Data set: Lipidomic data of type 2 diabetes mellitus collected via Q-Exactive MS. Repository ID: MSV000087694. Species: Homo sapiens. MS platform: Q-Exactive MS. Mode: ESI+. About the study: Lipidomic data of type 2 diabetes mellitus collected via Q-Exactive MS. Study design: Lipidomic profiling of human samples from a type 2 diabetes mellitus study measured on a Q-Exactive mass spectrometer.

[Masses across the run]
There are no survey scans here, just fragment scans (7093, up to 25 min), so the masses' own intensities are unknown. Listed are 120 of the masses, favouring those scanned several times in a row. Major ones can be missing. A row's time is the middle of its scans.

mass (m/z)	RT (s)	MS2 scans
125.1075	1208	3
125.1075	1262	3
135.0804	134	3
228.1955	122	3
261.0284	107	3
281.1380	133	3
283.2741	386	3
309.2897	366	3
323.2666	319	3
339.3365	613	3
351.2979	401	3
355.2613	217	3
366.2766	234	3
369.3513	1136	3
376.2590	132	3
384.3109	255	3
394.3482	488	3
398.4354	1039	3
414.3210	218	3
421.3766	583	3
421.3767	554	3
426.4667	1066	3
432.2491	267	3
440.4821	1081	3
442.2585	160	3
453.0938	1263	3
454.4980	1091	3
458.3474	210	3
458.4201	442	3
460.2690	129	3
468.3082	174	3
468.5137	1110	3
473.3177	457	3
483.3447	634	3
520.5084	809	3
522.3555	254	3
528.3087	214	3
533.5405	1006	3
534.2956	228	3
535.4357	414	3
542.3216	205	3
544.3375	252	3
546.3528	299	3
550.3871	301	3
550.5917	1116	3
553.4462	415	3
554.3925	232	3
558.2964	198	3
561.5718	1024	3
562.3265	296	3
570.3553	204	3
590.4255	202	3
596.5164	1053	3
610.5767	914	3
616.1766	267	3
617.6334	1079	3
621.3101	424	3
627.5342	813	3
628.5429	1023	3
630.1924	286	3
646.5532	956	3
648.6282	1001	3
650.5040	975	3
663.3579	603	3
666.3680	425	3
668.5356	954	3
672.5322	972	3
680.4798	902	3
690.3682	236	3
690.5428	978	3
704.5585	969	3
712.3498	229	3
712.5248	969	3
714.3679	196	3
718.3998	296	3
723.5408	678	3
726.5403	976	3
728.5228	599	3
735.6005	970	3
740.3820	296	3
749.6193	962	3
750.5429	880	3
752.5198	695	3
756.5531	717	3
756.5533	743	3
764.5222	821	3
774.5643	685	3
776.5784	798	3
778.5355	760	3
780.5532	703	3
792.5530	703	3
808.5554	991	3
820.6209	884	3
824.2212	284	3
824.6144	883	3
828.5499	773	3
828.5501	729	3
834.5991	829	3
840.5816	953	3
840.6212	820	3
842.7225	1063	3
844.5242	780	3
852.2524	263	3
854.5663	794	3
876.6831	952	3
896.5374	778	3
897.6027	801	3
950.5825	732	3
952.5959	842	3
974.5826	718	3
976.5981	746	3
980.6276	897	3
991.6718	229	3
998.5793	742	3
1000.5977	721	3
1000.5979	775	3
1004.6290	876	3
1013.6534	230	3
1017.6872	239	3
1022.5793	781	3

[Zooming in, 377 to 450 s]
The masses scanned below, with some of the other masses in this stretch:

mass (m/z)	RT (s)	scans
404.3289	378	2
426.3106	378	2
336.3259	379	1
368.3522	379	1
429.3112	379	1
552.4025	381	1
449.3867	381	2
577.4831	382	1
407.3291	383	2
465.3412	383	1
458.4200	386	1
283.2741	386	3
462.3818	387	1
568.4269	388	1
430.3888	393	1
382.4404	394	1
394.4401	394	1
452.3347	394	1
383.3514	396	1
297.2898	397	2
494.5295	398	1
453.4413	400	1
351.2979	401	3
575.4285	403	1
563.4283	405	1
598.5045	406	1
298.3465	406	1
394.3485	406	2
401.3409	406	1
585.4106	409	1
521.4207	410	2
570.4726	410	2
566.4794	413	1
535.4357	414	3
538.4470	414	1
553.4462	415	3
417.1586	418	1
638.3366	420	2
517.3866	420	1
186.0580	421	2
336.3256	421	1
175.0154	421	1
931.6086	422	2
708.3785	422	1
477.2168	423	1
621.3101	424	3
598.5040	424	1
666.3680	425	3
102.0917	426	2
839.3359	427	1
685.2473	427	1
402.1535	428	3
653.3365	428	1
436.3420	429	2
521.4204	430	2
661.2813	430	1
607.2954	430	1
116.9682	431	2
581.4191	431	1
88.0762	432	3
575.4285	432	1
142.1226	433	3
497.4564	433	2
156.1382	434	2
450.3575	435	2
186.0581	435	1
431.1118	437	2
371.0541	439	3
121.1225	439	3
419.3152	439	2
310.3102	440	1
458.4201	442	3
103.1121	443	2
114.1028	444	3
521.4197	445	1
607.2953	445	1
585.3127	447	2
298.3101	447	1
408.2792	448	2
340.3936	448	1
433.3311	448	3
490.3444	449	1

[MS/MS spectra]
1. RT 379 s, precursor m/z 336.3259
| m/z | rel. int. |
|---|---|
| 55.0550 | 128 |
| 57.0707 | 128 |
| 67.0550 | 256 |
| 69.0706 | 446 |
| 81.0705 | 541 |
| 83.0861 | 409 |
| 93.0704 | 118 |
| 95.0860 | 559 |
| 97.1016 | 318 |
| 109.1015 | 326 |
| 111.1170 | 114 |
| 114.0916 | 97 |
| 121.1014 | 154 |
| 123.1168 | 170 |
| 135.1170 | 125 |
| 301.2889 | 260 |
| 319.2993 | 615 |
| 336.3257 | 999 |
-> C22H42NO+; most likely C22H41NO as [M+H]+. No structure assigned.
Peak assignments:
  336.3257 C22H42NO+ (precursor)
  319.2993 C22H39O+ (NH3 lost)
  301.2889 C22H37+ (H2O + NH3 lost)
  135.1170 C10H15+
  123.1168 C9H15+
  121.1014 C9H13+
  114.0916 C6H12NO+
  111.1170 C8H15+
  109.1015 C8H13+
  97.1016 C7H13+
  95.0860 C7H11+
  93.0704 C7H9+
  83.0861 C6H11+
  81.0705 C6H9+
  69.0706 C5H9+
  67.0550 C5H7+
  57.0707 C4H9+
  55.0550 C4H7+

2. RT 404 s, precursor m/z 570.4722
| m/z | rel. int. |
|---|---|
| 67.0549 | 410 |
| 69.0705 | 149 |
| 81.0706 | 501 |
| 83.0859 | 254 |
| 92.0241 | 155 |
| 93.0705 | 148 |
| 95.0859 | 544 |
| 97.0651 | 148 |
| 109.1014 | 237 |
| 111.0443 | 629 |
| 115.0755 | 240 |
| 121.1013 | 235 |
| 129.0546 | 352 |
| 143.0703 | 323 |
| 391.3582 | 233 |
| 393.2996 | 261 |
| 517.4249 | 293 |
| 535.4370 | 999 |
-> Precursor ion composition C33H64NO6+; no structure assigned.
Peak assignments:
  535.4370 C33H59O5+ (H2O + NH3 lost)
  517.4249 C33H57O4+ (2 H2O + NH3 lost)
  391.3582 C26H47O2+
  143.0703 C7H11O3+
  129.0546 C6H9O3+
  121.1013 C9H13+
  115.0755 C6H11O2+
  111.0443 C6H7O2+
  109.1014 C8H13+
  97.0651 C6H9O+
  95.0859 C7H11+
  93.0705 C7H9+
  83.0859 C6H11+
  81.0706 C6H9+
  69.0705 C5H9+
  67.0549 C5H7+

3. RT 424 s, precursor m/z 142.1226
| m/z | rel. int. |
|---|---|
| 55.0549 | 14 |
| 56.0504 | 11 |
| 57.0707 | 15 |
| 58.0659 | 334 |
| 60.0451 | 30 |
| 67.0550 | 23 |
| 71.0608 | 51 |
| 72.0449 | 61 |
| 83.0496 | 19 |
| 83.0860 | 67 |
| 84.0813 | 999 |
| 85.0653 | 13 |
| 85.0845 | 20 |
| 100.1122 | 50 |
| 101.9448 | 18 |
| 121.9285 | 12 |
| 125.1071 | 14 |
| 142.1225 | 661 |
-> C8H16NO+; most likely C8H15NO as [M+H]+. No structure assigned.
Peak assignments:
  142.1225 C8H16NO+ (precursor)
  100.1122 C6H14N+ (C2H2O lost)
  84.0813 C5H10N+ (C3H6O lost)
  83.0860 C6H11+ (C2H5NO lost)
  72.0449 C3H6NO+ (C5H10 lost)
  58.0659 C3H8N+ (C5H8O lost)

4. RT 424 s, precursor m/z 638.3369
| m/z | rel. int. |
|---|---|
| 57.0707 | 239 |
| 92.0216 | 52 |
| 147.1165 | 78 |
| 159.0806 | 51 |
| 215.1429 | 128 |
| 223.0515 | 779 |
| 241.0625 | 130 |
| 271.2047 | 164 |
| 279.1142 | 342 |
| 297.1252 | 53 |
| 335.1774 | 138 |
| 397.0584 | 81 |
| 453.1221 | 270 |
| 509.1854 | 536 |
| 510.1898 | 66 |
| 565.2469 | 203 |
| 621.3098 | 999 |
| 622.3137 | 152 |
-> Composition C33H54NO7P2+; not identified further.

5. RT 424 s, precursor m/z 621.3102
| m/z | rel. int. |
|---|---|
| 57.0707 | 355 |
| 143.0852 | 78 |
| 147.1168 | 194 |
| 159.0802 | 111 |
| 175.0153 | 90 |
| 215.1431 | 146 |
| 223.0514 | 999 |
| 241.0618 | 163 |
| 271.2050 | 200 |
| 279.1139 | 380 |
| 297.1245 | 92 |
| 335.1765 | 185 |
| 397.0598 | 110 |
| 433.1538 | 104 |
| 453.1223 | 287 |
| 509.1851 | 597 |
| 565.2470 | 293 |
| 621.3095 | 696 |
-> C33H51O7P2+; most likely C33H50O7P2 as [M+H]+. No structure assigned.

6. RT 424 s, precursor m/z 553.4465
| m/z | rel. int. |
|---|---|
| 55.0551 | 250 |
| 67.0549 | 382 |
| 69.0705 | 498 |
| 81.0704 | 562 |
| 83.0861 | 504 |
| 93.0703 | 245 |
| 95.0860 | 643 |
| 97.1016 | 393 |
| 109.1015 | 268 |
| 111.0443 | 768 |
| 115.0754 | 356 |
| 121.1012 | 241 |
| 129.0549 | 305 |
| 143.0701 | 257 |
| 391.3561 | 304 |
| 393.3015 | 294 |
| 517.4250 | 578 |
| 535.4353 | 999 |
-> Fragments with one fitting formula: 129.0549 C6H9O3+, 121.1012 C9H13+, 115.0754 C6H11O2+, 111.0443 C6H7O2+, 109.1015 C8H13+, 97.1016 C7H13+, 95.0860 C7H11+, 93.0703 C7H9+, 83.0861 C6H11+, 81.0704 C6H9+, 69.0705 C5H9+, 67.0549 C5H7+.

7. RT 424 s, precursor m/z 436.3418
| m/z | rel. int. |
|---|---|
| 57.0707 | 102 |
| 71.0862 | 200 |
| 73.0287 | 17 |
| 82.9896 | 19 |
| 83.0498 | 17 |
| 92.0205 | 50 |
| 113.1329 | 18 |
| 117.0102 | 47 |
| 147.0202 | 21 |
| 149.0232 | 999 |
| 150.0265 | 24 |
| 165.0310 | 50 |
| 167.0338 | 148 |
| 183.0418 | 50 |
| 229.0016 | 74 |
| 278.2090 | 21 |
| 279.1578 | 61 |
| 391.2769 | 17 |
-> C26H46NO4+; most likely C26H42O4 as [M+NH4]+. No structure assigned. Likely class: Benzene and substituted derivatives.
Peak assignments:
  167.0338 C8H7O4+
  149.0232 C8H5O3+
  71.0862 C5H11+
  57.0707 C4H9+
Possible structures for C26H42O4 [M+NH4]+ (probability):
  Dinonyl phthalate, CCCCCCCCCOC(=O)c1ccccc1C(=O)OCCCCCCCCC: 0.11
  Octyl decyl phthalate, CCCCCCCCCCOC(=O)c1ccccc1C(=O)OCCCCCCCC: 0.05
  1-O-heptyl 2-O-undecyl benzene-1,2-dicarboxylate, CCCCCCCCCCCOC(=O)c1ccccc1C(=O)OCCCCCCC: 0.04
  bis(2-ethylheptyl) benzene-1,2-dicarboxylate, CCCCCC(CC)COC(=O)c1ccccc1C(=O)OCC(CC)CCCCC: 0.03
  something else: 0.77

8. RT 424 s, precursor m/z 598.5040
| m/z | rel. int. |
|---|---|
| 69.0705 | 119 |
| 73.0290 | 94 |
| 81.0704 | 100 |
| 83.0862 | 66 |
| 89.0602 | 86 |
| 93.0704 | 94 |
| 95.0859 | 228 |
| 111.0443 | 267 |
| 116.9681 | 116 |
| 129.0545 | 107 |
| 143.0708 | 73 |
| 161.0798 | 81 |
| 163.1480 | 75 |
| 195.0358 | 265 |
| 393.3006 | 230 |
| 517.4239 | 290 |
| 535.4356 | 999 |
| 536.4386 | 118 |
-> Tentative composition C35H68NO6+. This scan alone may not settle the call.
Peak assignments:
  535.4356 C33H59O5+
  163.1480 C12H19+
  143.0708 C7H11O3+
  129.0545 C6H9O3+
  111.0443 C6H7O2+
  95.0859 C7H11+
  93.0704 C7H9+
  83.0862 C6H11+
  81.0704 C6H9+
  73.0290 C3H5O2+
  69.0705 C5H9+
Possible structures for C35H64O6 [M+NH4]+ (probability):
  Murisolin, CCCCCCCCCCCCC(O)C1CCC(C(O)CCCCCCCCCCC(O)CC2=CC(C)OC2=O)O1: 0.10
  Corossoline, CCCCCCCCCCCCC(O)C1CCC(C(O)CCCCC(O)CCCCCCCC2=CC(C)OC2=O)O1: 0.04
  4-deoxyannoreticuin, CCCCCCCCCCCCC(O)C1CCC(C(O)CCCCCC(O)CCCCCCC2=CC(C)OC2=O)O1: 0.03
  something else: 0.83

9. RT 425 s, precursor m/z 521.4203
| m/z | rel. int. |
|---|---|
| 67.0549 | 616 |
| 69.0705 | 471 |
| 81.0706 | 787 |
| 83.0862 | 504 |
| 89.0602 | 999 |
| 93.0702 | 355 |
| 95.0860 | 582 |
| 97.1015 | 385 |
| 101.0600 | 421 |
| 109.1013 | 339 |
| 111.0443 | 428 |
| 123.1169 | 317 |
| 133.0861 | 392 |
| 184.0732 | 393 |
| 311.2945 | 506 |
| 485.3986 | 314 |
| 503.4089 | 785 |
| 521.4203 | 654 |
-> Fragments with one fitting formula: 133.0861 C6H13O3+, 123.1169 C9H15+, 111.0443 C6H7O2+, 109.1013 C8H13+, 101.0600 C5H9O2+, 97.1015 C7H13+, 95.0860 C7H11+, 93.0702 C7H9+, 89.0602 C4H9O2+, 83.0862 C6H11+, 81.0706 C6H9+, 69.0705 C5H9+, 67.0549 C5H7+. Often a marker: 133.0861 (polyethylene glycol unit), 89.0602 (polyethylene glycol unit); isomers are possible.

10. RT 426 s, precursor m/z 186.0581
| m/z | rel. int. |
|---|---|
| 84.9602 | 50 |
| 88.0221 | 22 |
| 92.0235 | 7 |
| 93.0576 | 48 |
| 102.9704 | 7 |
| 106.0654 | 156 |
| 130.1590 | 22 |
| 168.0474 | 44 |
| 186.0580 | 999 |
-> Tentative composition C8H12NO2S+.
Peak assignments:
  186.0580 C8H12NO2S+ (precursor)
  168.0474 C8H10NOS+ (H2O lost)
  106.0654 C7H8N+ (CH4O2S lost)
  93.0576 C6H7N+•
  88.0221 C3H6NS+ (C5H6O2 lost)

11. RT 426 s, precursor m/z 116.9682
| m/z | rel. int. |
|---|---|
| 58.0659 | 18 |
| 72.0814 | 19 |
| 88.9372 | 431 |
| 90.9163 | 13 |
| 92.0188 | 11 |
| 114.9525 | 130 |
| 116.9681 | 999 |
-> Reads as inorganic or metal-containing ion.

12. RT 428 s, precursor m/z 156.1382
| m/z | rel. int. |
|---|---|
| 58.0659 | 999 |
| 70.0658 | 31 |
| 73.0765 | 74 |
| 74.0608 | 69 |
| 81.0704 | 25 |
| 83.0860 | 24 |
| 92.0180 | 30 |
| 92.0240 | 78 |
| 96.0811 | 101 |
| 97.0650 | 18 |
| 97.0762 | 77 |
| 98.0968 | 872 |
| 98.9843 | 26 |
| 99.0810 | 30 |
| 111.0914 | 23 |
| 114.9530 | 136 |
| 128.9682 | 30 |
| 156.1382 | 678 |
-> Tentatively Triacetonamine, CC1(C)CC(=O)CC(C)(C)N1 (C9H17NO, [M+H]+).
Peak assignments:
  156.1382 C9H18NO+ (precursor)
  98.0968 C6H12N+ (C3H6O lost)
  96.0811 C6H10N+ (C3H8O lost)
  74.0608 C3H8NO+ (C6H10 lost)
  58.0659 C3H8N+ (C6H10O lost)
Possible structures for C9H17NO [M+H]+ (probability):
  Triacetonamine, CC1(C)CC(=O)CC(C)(C)N1: 0.66
  something else: 0.34

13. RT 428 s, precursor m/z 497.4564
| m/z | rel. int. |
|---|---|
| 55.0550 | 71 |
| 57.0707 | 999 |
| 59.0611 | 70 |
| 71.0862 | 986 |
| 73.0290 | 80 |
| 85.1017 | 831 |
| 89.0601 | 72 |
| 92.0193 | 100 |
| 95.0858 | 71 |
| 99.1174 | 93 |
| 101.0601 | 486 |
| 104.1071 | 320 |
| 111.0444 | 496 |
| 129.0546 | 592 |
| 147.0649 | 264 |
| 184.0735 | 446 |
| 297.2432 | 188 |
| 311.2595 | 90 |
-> Fragments with one fitting formula: 129.0546 C6H9O3+, 111.0444 C6H7O2+, 104.1071 C5H14NO+, 101.0601 C5H9O2+, 99.1174 C7H15+, 95.0858 C7H11+, 89.0601 C4H9O2+, 85.1017 C6H13+, 73.0290 C3H5O2+, 71.0862 C5H11+, 59.0611 C2H7N2+. Often a marker: 104.1071 (choline); isomers are possible.

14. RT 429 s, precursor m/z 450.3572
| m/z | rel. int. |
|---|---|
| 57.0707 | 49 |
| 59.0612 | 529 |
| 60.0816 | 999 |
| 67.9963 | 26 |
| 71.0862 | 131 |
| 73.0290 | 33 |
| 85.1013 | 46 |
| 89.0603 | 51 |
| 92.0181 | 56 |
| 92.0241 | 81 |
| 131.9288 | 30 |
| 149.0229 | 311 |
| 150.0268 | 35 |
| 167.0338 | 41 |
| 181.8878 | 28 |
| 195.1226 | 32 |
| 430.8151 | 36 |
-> Tentative composition C27H48NO4+. This ion alone may not settle the call.
Peak assignments:
  167.0338 C8H7O4+
  149.0229 C8H5O3+
  85.1013 C6H13+
  71.0862 C5H11+
  57.0707 C4H9+

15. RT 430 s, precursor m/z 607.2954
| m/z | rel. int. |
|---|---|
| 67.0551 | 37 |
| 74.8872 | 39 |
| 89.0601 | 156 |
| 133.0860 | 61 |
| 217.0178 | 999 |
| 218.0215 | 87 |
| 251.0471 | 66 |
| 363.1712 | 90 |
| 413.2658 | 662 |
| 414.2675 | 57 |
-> Fragments with one fitting formula: 133.0860 C6H13O3+, 89.0601 C4H9O2+. Often a marker: 89.0601 (polyethylene glycol unit); isomers are possible.

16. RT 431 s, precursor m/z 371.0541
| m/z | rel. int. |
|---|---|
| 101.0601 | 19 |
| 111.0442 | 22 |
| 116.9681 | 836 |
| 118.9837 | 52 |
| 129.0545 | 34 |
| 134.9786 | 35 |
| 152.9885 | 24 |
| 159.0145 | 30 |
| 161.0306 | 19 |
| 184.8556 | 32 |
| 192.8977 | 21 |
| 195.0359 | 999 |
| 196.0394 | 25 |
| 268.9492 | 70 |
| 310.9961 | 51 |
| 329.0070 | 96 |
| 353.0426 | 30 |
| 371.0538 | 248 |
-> Reads as metal adduct ion.

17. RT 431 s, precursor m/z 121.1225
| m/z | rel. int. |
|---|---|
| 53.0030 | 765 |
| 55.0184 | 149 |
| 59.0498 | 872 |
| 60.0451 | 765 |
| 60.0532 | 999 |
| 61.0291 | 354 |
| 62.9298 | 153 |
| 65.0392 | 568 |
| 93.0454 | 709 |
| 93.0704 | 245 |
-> No confident match or formula.

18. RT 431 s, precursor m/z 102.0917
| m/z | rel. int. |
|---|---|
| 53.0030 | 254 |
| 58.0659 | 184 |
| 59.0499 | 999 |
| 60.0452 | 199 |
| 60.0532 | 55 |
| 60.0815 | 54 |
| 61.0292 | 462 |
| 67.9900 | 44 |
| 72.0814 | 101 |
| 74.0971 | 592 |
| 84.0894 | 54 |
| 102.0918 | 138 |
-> Tentative composition C5H12NO+.
Peak assignments:
  102.0918 C5H12NO+ (precursor)
  74.0971 C4H12N+ (CO lost)
  72.0814 C4H10N+ (CH2O lost)
  60.0815 C3H10N+ (C2H2O lost)
  60.0452 C2H6NO+ (C3H6 lost)
  59.0499 C3H7O+ (C2H5N lost)
  58.0659 C3H8N+ (C2H4O lost)

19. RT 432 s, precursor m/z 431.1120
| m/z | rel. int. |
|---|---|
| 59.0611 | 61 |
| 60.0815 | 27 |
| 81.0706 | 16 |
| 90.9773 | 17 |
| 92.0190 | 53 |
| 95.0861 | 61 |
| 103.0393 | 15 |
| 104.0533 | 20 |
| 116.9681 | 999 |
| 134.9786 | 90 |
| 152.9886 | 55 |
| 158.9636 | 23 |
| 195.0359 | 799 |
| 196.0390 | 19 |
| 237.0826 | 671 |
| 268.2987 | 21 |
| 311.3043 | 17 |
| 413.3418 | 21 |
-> Fragments with one fitting formula: 95.0861 C7H11+, 59.0611 C2H7N2+.

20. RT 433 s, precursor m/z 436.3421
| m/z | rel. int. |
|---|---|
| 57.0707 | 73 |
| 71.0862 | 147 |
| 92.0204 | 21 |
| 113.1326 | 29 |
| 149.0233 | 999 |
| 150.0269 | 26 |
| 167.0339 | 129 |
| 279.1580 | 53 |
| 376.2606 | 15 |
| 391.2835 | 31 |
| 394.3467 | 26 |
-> C26H46NO4+; most likely C26H42O4 as [M+NH4]+. No structure assigned. Likely class: Benzene and substituted derivatives.
Peak assignments:
  167.0339 C8H7O4+
  149.0233 C8H5O3+
  71.0862 C5H11+
  57.0707 C4H9+
Possible structures for C26H42O4 [M+NH4]+ (probability):
  Dinonyl phthalate, CCCCCCCCCOC(=O)c1ccccc1C(=O)OCCCCCCCCC: 0.11
  Octyl decyl phthalate, CCCCCCCCCCOC(=O)c1ccccc1C(=O)OCCCCCCCC: 0.05
  1-O-heptyl 2-O-undecyl benzene-1,2-dicarboxylate, CCCCCCCCCCCOC(=O)c1ccccc1C(=O)OCCCCCCC: 0.04
  bis(2-ethylheptyl) benzene-1,2-dicarboxylate, CCCCCC(CC)COC(=O)c1ccccc1C(=O)OCC(CC)CCCCC: 0.03
  something else: 0.77

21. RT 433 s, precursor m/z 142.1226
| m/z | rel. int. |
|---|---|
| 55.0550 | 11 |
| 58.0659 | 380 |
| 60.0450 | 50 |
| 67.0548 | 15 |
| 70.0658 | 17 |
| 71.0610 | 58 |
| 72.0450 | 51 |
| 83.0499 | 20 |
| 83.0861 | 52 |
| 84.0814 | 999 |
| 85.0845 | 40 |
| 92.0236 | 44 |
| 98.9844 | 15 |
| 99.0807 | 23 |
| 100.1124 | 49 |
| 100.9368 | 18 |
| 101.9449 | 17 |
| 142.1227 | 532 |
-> C8H16NO+; most likely C8H15NO as [M+H]+. No structure assigned.
Peak assignments:
  142.1227 C8H16NO+ (precursor)
  100.1124 C6H14N+ (C2H2O lost)
  84.0814 C5H10N+ (C3H6O lost)
  83.0861 C6H11+ (C2H5NO lost)
  72.0450 C3H6NO+ (C5H10 lost)
  60.0450 C2H6NO+ (C6H10 lost)
  58.0659 C3H8N+ (C5H8O lost)

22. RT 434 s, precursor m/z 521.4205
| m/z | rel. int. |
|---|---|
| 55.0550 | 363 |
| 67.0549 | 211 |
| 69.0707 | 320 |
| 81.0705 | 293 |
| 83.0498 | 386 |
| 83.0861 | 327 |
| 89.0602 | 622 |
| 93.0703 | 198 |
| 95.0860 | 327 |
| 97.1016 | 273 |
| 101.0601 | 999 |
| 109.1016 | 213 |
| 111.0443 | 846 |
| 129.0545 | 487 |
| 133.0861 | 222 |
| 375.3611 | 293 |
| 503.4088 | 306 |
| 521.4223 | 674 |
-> Fragments with one fitting formula: 133.0861 C6H13O3+, 129.0545 C6H9O3+, 111.0443 C6H7O2+, 109.1016 C8H13+, 101.0601 C5H9O2+, 97.1016 C7H13+, 95.0860 C7H11+, 93.0703 C7H9+, 89.0602 C4H9O2+, 83.0861 C6H11+, 83.0498 C5H7O+, 81.0705 C6H9+, 67.0549 C5H7+. Often a marker: 133.0861 (polyethylene glycol unit), 89.0602 (polyethylene glycol unit); isomers are possible.

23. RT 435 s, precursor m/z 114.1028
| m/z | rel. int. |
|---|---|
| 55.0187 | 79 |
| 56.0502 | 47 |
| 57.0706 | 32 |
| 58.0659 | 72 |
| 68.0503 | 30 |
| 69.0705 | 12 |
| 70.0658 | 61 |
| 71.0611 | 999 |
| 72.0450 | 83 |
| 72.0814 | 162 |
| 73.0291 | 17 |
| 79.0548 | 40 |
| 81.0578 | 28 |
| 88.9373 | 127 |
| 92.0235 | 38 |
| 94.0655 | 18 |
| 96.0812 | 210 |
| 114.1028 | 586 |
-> C5H12N3+; most likely C5H11N3 as [M+H]+. No structure assigned.
Peak assignments:
  114.1028 C5H12N3+ (precursor)
  72.0814 C4H10N+ (CH2N2 lost)
  71.0611 C3H7N2+ (C2H5N lost)
  70.0658 C4H8N+ (CH4N2 lost)
  58.0659 C3H8N+ (C2H4N2 lost)
  56.0502 C3H6N+ (C2H6N2 lost)

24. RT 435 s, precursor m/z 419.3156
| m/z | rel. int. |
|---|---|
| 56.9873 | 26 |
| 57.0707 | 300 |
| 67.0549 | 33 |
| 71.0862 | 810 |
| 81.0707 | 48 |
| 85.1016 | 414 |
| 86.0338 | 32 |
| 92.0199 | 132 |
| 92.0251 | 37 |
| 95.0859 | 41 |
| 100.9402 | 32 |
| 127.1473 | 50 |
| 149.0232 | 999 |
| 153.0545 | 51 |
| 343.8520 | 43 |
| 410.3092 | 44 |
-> C26H43O4+; most likely C26H42O4 as [M+H]+. No structure assigned. Likely class: Benzene and substituted derivatives.
Peak assignments:
  153.0545 C8H9O3+
  149.0232 C8H5O3+
  95.0859 C7H11+
  85.1016 C6H13+
  81.0707 C6H9+
  71.0862 C5H11+
  57.0707 C4H9+

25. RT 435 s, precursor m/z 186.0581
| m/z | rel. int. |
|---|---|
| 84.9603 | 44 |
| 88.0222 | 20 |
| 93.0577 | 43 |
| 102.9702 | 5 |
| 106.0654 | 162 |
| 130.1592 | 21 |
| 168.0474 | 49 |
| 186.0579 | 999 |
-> Tentative composition C8H12NO2S+.
Peak assignments:
  186.0579 C8H12NO2S+ (precursor)
  168.0474 C8H10NOS+ (H2O lost)
  106.0654 C7H8N+ (CH4O2S lost)
  93.0577 C6H7N+•
  88.0222 C3H6NS+ (C5H6O2 lost)

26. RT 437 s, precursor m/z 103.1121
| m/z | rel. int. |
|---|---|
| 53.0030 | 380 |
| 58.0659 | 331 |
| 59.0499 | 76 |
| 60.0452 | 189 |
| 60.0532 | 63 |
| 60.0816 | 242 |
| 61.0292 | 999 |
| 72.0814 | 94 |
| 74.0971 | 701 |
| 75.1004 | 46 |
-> Fragments with one fitting formula: 74.0971 C4H12N+, 72.0814 C4H10N+.

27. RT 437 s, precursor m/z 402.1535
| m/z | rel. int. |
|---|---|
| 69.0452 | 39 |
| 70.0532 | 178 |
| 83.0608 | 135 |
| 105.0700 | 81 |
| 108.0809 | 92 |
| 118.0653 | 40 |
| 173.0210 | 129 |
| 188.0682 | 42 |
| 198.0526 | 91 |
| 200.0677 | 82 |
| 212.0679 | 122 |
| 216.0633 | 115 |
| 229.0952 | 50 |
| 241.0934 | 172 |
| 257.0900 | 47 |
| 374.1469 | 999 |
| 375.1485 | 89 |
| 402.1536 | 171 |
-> Fragments with one fitting formula: 108.0809 C7H10N+, 105.0700 C8H9+, 83.0608 C4H7N2+.

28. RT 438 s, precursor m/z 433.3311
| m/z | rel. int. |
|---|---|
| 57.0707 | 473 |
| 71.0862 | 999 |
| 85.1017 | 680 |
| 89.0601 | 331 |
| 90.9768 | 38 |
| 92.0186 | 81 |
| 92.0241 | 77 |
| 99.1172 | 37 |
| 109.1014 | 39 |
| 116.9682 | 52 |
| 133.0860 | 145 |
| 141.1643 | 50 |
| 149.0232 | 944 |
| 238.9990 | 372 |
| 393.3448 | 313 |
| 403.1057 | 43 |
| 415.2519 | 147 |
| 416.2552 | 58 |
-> C27H45O4+; most likely C27H44O4 as [M+H]+. No structure assigned. Likely class: Benzene and substituted derivatives.
Peak assignments:
  149.0232 C8H5O3+
  141.1643 C10H21+
  85.1017 C6H13+
  71.0862 C5H11+
  57.0707 C4H9+
Possible structures for C27H44O4 [M+H]+ (probability):
  CC(C)CCCCCCCOC(=O)c1ccccc1C(=O)OCCCCCCC(C)C: 0.14
  2-O-decyl 1-O-nonyl benzene-1,2-dicarboxylate, CCCCCCCCCCOC(=O)c1ccccc1C(=O)OCCCCCCCCC: 0.09
  something else: 0.77

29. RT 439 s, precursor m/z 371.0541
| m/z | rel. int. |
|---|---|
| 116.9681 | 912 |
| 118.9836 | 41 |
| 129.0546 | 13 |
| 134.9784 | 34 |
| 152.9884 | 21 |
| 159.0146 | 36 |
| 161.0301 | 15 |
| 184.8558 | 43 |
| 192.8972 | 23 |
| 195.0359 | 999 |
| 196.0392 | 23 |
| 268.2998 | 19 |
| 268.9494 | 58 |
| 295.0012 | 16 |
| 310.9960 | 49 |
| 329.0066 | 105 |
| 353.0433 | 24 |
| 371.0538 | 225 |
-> Reads as metal adduct ion.

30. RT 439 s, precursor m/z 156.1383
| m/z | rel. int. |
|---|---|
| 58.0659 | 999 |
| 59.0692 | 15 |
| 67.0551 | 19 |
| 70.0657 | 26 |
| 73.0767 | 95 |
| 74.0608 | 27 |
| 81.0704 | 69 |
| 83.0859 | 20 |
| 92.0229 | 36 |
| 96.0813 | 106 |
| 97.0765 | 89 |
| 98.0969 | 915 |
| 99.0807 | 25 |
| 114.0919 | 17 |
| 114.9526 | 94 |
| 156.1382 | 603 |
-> Tentatively Triacetonamine, CC1(C)CC(=O)CC(C)(C)N1 (C9H17NO, [M+H]+).
Peak assignments:
  156.1382 C9H18NO+ (precursor)
  98.0969 C6H12N+ (C3H6O lost)
  96.0813 C6H10N+ (C3H8O lost)
  81.0704 C6H9+ (C3H9NO lost)
  58.0659 C3H8N+ (C6H10O lost)
Possible structures for C9H17NO [M+H]+ (probability):
  Triacetonamine, CC1(C)CC(=O)CC(C)(C)N1: 0.66
  something else: 0.34

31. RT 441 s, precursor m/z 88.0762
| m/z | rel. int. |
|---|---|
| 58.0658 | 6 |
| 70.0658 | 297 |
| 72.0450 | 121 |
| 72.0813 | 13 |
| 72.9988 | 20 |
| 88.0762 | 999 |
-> C4H10NO+; most likely C4H9NO as [M+H]+. No structure assigned.
Peak assignments:
  88.0762 C4H10NO+ (precursor)
  72.0450 C3H6NO+ (CH4 lost)
  70.0658 C4H8N+ (H2O lost)

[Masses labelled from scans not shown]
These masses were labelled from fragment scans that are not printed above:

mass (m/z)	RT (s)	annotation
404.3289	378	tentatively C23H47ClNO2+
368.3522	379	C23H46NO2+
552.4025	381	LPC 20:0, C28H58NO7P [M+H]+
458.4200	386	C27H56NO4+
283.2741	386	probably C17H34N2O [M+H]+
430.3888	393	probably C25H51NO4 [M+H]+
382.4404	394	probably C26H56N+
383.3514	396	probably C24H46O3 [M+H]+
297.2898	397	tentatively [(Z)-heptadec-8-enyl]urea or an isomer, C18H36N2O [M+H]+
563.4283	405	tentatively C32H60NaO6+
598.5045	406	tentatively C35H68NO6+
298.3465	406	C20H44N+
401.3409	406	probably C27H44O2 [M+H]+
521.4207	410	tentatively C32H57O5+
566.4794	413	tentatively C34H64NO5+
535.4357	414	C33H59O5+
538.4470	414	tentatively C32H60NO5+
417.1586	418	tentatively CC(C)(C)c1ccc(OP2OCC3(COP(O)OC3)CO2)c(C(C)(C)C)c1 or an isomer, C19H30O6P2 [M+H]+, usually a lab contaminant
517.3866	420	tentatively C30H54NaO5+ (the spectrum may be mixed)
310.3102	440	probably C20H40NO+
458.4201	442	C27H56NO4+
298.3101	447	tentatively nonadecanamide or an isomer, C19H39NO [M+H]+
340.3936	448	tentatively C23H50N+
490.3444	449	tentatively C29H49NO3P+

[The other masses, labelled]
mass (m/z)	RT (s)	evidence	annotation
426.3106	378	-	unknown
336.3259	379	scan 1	probably C22H41NO [M+H]+
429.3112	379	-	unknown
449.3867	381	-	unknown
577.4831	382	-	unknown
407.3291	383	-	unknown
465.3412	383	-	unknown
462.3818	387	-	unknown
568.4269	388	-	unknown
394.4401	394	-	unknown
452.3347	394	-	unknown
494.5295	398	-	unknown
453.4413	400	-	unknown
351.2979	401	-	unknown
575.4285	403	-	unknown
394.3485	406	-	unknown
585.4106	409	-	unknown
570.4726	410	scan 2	C33H64NO6+
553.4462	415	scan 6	unknown
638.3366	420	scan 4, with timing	probably [M+NH4]+ of the molecule that gives 621.3101 (C33H50O7P2)
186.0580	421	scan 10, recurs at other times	tentatively C8H12NO2S+ (perhaps background, or a peak's tail)
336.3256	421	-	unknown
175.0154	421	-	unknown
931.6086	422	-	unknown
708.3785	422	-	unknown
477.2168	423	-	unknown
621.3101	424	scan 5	probably C33H50O7P2 [M+H]+
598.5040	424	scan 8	tentatively C35H68NO6+
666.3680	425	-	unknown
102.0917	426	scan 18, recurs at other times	tentatively C5H12NO+ (perhaps background, or a peak's tail)
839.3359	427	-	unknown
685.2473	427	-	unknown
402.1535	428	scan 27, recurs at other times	unknown (perhaps background, or a peak's tail)
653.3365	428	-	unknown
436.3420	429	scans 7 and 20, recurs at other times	probably C26H42O4 [M+NH4]+ (perhaps background, or a peak's tail)
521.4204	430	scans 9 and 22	unknown
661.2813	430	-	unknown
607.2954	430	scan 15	unknown
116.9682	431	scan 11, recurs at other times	probably an inorganic or metal-containing ion (perhaps background, or a peak's tail)
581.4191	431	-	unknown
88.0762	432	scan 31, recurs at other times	probably C4H9NO [M+H]+ (perhaps background, or a peak's tail)
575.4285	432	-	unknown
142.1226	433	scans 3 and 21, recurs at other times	probably C8H15NO [M+H]+ (perhaps background, or a peak's tail)
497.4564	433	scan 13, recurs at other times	unknown (perhaps background, or a peak's tail)
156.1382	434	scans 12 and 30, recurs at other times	tentatively Triacetonamine, C9H17NO [M+H]+, usually a lab contaminant (perhaps background, or a peak's tail)
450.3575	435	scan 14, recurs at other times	tentatively C27H48NO4+ (perhaps background, or a peak's tail)
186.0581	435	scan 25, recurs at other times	tentatively C8H12NO2S+ (perhaps background, or a peak's tail)
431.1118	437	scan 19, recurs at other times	unknown (perhaps background, or a peak's tail)
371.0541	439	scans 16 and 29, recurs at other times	probably a metal adduct ion (perhaps background, or a peak's tail)
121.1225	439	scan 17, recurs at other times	unknown (perhaps background, or a peak's tail)
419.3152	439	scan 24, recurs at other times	probably C26H42O4 [M+H]+ (perhaps background, or a peak's tail)
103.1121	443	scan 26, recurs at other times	unknown (perhaps background, or a peak's tail)
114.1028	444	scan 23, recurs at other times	probably C5H11N3 [M+H]+ (perhaps background, or a peak's tail)
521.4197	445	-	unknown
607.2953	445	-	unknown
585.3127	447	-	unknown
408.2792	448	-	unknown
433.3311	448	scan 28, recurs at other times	probably C27H44O4 [M+H]+ (perhaps background, or a peak's tail)

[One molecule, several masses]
- At 424 s, 2 masses probably come from one molecule, C33H50O7P2: 621.3101 [M+H]+ and 638.3366 [M+NH4]+.